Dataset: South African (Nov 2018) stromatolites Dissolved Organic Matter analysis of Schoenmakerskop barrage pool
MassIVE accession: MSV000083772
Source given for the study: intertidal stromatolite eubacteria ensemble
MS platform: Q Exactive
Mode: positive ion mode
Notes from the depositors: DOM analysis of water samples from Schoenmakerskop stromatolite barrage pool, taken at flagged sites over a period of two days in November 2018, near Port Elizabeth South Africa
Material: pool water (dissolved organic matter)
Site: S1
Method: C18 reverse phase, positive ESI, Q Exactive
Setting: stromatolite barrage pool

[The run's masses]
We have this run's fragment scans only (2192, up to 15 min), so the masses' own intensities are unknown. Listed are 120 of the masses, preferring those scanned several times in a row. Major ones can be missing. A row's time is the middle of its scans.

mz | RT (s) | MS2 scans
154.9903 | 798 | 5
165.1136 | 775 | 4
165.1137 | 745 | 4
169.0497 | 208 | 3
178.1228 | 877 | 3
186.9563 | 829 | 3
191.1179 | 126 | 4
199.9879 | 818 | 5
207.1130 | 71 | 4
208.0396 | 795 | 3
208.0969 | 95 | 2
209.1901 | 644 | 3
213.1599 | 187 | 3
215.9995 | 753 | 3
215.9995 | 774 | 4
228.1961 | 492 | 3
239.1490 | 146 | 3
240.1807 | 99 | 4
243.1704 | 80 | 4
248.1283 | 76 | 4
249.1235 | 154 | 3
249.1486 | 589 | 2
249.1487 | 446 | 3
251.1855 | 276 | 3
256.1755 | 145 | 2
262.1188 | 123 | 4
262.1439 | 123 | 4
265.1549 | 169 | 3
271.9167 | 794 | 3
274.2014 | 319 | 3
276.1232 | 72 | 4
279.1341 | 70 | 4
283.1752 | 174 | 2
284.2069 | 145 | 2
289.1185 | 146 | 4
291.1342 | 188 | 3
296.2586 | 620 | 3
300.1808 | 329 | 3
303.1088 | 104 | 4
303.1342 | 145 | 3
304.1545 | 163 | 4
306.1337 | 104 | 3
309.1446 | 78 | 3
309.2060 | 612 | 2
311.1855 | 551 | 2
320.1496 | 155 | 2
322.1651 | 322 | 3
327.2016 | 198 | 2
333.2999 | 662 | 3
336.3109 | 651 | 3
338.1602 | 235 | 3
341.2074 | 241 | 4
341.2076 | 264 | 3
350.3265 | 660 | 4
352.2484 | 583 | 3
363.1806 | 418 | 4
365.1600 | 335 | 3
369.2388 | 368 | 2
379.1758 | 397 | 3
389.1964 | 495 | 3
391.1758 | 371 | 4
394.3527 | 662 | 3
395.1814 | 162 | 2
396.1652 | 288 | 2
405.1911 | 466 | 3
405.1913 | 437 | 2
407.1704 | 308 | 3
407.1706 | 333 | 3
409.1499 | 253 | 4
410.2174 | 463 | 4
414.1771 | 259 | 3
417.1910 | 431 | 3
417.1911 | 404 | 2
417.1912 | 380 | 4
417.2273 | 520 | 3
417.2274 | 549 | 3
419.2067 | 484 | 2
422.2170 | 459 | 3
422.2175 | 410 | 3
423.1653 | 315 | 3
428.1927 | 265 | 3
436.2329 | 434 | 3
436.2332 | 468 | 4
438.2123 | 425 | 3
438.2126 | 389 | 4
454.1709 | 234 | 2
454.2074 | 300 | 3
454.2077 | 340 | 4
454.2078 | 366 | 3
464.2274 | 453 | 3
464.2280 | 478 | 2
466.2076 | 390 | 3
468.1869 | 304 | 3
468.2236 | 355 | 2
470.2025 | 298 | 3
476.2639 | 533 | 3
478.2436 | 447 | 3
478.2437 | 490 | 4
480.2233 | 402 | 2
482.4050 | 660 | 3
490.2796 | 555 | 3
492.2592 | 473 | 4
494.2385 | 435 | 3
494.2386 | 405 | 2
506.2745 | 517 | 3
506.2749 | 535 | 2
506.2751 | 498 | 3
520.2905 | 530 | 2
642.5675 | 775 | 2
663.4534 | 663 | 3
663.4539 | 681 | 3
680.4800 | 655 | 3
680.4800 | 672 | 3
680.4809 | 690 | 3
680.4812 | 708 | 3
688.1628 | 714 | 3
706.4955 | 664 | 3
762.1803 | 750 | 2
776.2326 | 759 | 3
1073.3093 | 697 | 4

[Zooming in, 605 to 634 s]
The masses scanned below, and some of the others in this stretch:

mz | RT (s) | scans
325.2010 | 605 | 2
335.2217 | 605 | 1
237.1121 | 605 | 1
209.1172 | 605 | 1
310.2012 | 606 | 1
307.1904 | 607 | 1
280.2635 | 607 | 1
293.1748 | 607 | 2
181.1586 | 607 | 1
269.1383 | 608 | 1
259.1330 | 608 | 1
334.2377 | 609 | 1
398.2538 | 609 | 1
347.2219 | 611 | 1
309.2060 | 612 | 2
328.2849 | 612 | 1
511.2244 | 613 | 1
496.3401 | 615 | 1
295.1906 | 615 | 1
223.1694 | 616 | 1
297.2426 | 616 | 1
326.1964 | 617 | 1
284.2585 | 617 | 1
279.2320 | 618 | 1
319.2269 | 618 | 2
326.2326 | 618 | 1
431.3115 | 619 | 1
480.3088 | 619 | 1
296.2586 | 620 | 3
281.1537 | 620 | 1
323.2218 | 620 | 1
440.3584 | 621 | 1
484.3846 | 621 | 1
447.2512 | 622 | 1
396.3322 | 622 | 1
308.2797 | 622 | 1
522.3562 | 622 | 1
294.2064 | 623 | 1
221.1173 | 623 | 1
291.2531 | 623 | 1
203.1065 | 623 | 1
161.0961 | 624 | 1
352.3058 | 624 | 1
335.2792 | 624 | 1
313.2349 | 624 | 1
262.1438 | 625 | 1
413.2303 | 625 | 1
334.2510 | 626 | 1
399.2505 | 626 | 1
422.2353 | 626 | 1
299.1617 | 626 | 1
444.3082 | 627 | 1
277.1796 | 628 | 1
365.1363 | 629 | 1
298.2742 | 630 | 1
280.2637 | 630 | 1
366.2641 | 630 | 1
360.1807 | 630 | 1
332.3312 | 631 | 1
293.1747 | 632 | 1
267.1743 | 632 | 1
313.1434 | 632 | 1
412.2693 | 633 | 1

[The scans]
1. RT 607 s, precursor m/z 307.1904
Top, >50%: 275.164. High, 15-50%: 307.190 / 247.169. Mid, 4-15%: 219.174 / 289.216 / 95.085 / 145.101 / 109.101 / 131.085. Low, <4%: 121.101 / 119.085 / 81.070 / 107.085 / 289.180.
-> Composition C18H27O4+; not identified further. (p = 0.99)

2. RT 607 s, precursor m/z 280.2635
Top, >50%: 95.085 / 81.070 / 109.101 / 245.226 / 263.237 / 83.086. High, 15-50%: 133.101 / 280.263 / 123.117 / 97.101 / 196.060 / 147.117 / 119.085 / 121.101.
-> Composition C18H34NO+; not identified further. (p = 0.99)

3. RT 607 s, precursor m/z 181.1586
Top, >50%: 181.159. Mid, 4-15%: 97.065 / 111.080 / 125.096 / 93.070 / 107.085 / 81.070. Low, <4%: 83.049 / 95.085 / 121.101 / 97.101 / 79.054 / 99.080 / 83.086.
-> Composition C12H21O+; not identified further. (p = 1.00)

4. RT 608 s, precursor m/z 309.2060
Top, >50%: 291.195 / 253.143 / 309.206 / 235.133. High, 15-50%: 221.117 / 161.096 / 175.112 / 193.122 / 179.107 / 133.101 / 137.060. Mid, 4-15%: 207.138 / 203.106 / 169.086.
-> Composition C18H29O4+; not identified further. (p = 0.98)

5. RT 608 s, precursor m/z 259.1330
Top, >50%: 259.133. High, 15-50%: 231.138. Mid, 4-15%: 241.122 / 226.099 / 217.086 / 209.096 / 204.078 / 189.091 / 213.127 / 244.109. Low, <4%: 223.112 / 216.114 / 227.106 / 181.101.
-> Composition C16H19O3+; not identified further. (p = 1.00)

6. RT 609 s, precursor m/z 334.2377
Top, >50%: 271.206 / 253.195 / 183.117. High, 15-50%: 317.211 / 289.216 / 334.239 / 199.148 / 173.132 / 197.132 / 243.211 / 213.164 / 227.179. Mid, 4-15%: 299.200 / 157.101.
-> Composition C20H32NO3+; not identified further. (p = 1.00)

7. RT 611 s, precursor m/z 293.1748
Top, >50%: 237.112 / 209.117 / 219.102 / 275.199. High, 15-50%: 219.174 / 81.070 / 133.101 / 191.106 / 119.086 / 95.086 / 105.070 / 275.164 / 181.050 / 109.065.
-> Composition C17H25O4+; not identified further. (p = 0.99)

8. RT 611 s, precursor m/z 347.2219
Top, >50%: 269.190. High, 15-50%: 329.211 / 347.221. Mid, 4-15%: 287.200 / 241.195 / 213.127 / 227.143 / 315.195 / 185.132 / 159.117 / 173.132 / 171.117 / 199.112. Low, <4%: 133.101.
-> Composition C21H31O4+; not identified further. (p = 1.00) Likely class: Prenol lipids.

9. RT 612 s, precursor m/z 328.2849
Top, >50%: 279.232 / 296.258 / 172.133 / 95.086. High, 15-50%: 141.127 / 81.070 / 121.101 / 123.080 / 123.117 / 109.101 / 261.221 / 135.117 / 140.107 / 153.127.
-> Composition C19H38NO3+; not identified further. (p = 1.00)

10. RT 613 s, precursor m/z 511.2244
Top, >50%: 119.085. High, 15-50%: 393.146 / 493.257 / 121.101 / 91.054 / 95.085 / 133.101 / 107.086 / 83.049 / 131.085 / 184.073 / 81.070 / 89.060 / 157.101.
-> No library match. Tentative formulas, best first: C29H36O6P+ 0.57. The first would be C29H35O6P as [M+H]+. Low-mass fragments fit 133.101 C10H13+, 121.101 C9H13+, 119.085 C9H11+, 95.085 C7H11+, 91.054 C7H7+.

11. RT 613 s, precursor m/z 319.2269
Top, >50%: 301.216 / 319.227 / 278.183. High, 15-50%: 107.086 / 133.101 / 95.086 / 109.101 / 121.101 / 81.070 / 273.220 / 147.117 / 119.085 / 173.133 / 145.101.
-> Composition C20H31O3+; not identified further. (p = 1.00)

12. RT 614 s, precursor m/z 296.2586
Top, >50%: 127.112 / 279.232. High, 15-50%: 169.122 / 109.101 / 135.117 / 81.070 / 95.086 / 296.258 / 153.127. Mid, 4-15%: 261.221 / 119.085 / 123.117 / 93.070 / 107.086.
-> Composition C18H34NO2+; not identified further. (p = 0.98)

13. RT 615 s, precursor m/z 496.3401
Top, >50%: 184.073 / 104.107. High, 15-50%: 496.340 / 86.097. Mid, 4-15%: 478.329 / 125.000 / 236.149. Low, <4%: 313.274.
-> LPC 16:0, C24H50NO7P, [M+H]+; lysophosphatidylcholine by its class-specific fragments. Branching and the place of the chain on the backbone are not determined.

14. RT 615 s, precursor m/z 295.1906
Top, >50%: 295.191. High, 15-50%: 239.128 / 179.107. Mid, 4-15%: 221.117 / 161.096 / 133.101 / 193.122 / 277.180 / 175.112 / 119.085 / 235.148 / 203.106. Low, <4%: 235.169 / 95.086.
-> Composition C17H27O4+; not identified further. (p = 1.00)

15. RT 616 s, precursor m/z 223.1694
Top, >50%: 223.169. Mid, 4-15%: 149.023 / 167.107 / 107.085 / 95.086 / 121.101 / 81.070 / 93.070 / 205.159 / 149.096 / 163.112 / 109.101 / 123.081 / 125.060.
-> Composition C14H23O2+; not identified further. (p = 1.00)

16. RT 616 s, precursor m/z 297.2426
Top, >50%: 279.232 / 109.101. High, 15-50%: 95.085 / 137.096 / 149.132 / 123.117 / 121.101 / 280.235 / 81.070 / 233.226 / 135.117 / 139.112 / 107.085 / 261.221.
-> Composition C18H33O3+; not identified further. (p = 1.00)

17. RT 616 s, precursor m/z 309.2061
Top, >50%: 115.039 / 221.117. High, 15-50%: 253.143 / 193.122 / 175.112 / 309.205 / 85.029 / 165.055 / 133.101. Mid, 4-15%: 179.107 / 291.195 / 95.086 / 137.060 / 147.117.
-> Composition C18H29O4+; not identified further. (p = 1.00)

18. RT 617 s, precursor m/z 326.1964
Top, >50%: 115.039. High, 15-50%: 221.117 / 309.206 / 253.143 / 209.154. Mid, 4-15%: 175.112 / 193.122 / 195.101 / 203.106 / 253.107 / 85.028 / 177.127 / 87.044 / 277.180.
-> Best ion formula, uncertain: C17H28NO5+. (p = 0.88)

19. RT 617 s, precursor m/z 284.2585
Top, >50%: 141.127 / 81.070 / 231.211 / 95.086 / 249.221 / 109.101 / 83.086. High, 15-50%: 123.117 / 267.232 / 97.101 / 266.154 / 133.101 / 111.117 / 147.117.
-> Composition C17H34NO2+; not identified further. (p = 1.00)

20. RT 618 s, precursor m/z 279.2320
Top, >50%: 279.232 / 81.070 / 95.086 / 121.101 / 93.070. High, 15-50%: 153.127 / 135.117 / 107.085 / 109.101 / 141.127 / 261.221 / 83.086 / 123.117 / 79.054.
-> Composition C18H31O2+; not identified further. (p = 1.00) Likely class: Fatty Acyls.

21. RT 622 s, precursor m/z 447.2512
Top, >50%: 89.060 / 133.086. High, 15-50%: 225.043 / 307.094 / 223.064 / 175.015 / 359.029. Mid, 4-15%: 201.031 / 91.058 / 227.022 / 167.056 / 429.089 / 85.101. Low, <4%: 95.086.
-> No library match. Formula: undetermined. Low-mass fragments fit 133.086 C6H13O3+, 89.060 C4H9O2+.

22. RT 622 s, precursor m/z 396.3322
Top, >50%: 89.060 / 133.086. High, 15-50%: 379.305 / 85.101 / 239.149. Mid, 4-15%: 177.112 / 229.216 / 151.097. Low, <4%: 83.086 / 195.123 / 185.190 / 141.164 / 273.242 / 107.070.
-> Tentatively 2-[2-[2-[2-(2-decoxyethoxy)ethoxy]ethoxy]ethoxy]ethanol, CCCCCCCCCCOCCOCCOCCOCCOCCO or a related isomer (C20H42O6, [M+NH4]+). (p = 0.51) Likely class: Organooxygen compounds.

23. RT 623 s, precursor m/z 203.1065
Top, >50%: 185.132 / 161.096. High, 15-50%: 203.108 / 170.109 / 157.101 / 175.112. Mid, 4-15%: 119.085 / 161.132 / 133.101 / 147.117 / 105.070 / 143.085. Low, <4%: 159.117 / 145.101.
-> Composition C13H15O2+; not identified further.

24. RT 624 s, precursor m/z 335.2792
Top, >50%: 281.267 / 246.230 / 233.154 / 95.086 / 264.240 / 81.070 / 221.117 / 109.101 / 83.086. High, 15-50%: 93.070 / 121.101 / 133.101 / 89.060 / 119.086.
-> C18H39O5+; most likely C18H38O5 as [M+H]+. No structure assigned. This scan alone may not settle the call. (p = 0.86)

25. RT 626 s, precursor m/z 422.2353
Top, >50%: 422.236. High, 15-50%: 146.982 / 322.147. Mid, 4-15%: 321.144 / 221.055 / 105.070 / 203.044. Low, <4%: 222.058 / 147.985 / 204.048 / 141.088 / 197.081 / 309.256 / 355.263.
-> C18H39NaO7P+; most likely C18H39O7P as [M+Na]+. No structure assigned. (p = 0.91) Likely class: Organic phosphoric acids and derivatives. What was isolated is the M+1 isotope of that ion.

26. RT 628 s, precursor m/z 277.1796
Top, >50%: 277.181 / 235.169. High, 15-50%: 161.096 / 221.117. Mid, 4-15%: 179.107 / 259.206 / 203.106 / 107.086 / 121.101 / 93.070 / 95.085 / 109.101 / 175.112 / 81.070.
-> Composition C17H25O3+; not identified further. (p = 0.98)

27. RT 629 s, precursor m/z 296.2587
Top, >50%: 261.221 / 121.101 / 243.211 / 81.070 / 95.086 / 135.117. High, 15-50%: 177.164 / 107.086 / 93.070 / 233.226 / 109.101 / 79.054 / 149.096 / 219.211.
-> Composition C18H34NO2+; not identified further. (p = 0.99)

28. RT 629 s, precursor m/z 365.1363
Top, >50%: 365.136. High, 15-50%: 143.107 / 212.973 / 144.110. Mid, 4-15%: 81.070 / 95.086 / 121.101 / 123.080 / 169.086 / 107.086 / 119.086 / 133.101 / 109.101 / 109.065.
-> C20H22NaO5+; most likely C20H22O5 as [M+Na]+. No structure assigned. (p = 0.87)

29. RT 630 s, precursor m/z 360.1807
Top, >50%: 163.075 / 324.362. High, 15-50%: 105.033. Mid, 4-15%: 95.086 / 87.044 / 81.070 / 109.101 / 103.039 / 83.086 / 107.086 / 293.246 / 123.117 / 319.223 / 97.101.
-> Comes out with scan 28, and the two masses fit one molecule, C20H22O5, as [M+Na]+ there and [M+NH4]+ here. Tentatively Di(propylene glycol) dibenzoate, CC(COCC(C)OC(=O)c1ccccc1)OC(=O)c1ccccc1 (C20H22O5, [M+NH4]+). (p = 0.50). Likely class: Benzene and substituted derivatives.
Possible structures for C20H22O5 [M+NH4]+ (probability):
  Di(propylene glycol) dibenzoate, CC(COCC(C)OC(=O)c1ccccc1)OC(=O)c1ccccc1 (0.50)
  2-(2-benzoyloxypropoxy)propyl benzoate, CC(COC(=O)c1ccccc1)OCC(C)OC(=O)c1ccccc1 (0.12)
  2-(1-benzoyloxypropan-2-yloxy)propyl benzoate, CC(COC(=O)c1ccccc1)OC(C)COC(=O)c1ccccc1 (0.06)
  3-(3-benzoyloxypropoxy)propyl benzoate, O=C(OCCCOCCCOC(=O)c1ccccc1)c1ccccc1 (0.04)
  3-(2-benzoyloxypropoxy)propyl benzoate, CC(COCCCOC(=O)c1ccccc1)OC(=O)c1ccccc1 (0.04)
  none of these (0.24)

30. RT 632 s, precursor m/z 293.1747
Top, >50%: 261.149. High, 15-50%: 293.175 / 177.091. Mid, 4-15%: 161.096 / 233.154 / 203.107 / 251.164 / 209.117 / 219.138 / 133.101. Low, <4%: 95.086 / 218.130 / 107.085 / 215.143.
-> C17H25O4+; most likely C17H24O4 as [M+H]+. No structure assigned. (p = 0.85)

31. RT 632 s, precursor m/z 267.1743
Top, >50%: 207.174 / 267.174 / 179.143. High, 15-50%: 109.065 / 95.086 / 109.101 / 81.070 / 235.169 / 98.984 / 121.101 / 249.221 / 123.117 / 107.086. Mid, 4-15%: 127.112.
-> Best ion formula, uncertain: C19H23O+. (p = 0.89)

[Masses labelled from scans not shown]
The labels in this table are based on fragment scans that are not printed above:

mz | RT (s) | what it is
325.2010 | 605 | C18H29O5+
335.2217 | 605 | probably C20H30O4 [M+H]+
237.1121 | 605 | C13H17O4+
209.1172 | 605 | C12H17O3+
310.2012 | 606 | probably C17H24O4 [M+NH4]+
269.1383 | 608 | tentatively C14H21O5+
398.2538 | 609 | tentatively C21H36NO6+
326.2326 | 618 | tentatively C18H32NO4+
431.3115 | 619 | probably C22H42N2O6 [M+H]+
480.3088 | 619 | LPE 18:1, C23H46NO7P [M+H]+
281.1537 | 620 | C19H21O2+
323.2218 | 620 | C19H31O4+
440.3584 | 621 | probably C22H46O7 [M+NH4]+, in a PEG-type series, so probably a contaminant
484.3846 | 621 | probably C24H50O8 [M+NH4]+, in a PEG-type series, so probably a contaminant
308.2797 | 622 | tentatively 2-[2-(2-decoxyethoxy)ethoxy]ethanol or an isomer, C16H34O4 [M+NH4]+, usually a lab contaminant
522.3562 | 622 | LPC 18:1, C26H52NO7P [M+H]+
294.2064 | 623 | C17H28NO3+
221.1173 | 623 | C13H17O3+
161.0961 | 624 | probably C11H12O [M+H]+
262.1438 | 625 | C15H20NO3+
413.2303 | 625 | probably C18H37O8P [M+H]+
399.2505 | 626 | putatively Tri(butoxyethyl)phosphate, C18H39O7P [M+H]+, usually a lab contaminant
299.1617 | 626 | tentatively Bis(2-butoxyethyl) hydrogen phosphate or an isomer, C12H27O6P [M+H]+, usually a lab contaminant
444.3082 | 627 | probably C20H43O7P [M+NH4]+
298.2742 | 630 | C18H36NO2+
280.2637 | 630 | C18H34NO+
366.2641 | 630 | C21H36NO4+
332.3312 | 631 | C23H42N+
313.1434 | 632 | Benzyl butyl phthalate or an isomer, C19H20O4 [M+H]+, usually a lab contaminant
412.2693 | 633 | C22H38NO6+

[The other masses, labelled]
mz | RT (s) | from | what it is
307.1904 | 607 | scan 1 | C18H27O4+
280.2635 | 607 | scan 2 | C18H34NO+
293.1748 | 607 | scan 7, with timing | probably [M+H]+ of the molecule that gives 310.2012 (C17H24O4)
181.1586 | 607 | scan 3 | C12H21O+
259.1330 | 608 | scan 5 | C16H19O3+
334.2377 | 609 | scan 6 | C20H32NO3+
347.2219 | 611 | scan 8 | C21H31O4+
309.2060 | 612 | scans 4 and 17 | C18H29O4+
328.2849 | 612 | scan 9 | C19H38NO3+
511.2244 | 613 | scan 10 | no label
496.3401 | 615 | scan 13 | LPC 16:0, C24H50NO7P [M+H]+
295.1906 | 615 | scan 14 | C17H27O4+
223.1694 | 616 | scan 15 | C14H23O2+
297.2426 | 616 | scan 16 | C18H33O3+
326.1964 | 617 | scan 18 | tentatively C17H28NO5+
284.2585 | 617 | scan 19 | C17H34NO2+
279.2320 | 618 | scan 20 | C18H31O2+
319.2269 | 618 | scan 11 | C20H31O3+
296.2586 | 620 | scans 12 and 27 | C18H34NO2+
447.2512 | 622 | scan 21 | no label
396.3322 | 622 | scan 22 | tentatively 2-[2-[2-[2-(2-decoxyethoxy)ethoxy]ethoxy]ethoxy]ethanol or an isomer, C20H42O6 [M+NH4]+, usually a lab contaminant
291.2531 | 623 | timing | probably [M+H]+ of the molecule that gives 308.2797 (tentatively 2-[2-(2-decoxyethoxy)ethoxy]ethanol or an isomer), usually a lab contaminant
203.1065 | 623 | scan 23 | probably C13H15O2+
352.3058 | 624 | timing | probably [M+NH4]+ of the molecule that gives 335.2792 (C18H38O5)
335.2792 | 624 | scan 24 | probably C18H38O5 [M+H]+
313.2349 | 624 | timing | probably [M+Na]+ of the molecule that gives 308.2797 (tentatively 2-[2-(2-decoxyethoxy)ethoxy]ethanol or an isomer), usually a lab contaminant
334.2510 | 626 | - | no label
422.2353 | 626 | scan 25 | perhaps an isotope peak of C18H39NaO7P+
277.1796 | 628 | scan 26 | C17H25O3+
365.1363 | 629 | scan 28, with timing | probably [M+Na]+ of the molecule that gives 360.1807 (tentatively Di(propylene glycol) dibenzoate), usually a lab contaminant
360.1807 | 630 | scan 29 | tentatively Di(propylene glycol) dibenzoate, C20H22O5 [M+NH4]+, usually a lab contaminant
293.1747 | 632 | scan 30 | probably C17H24O4 [M+H]+
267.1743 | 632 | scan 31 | tentatively C19H23O+

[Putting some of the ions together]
- At 606 s, 2 masses probably come from one molecule, C17H24O4: 310.2012 [M+NH4]+ and 293.1748 [M+H]+.
- At 622 s, 3 masses probably come from one molecule, tentatively 2-[2-(2-decoxyethoxy)ethoxy]ethanol or an isomer (C16H34O4), usually a lab contaminant: 308.2797 [M+NH4]+, 291.2531 [M+H]+ and 313.2349 [M+Na]+.
- At 624 s, 2 masses probably come from one molecule, C18H38O5: 335.2792 [M+H]+ and 352.3058 [M+NH4]+.
- At 630 s, 2 masses probably come from one molecule, tentatively Di(propylene glycol) dibenzoate (C20H22O5), usually a lab contaminant: 360.1807 [M+NH4]+ and 365.1363 [M+Na]+.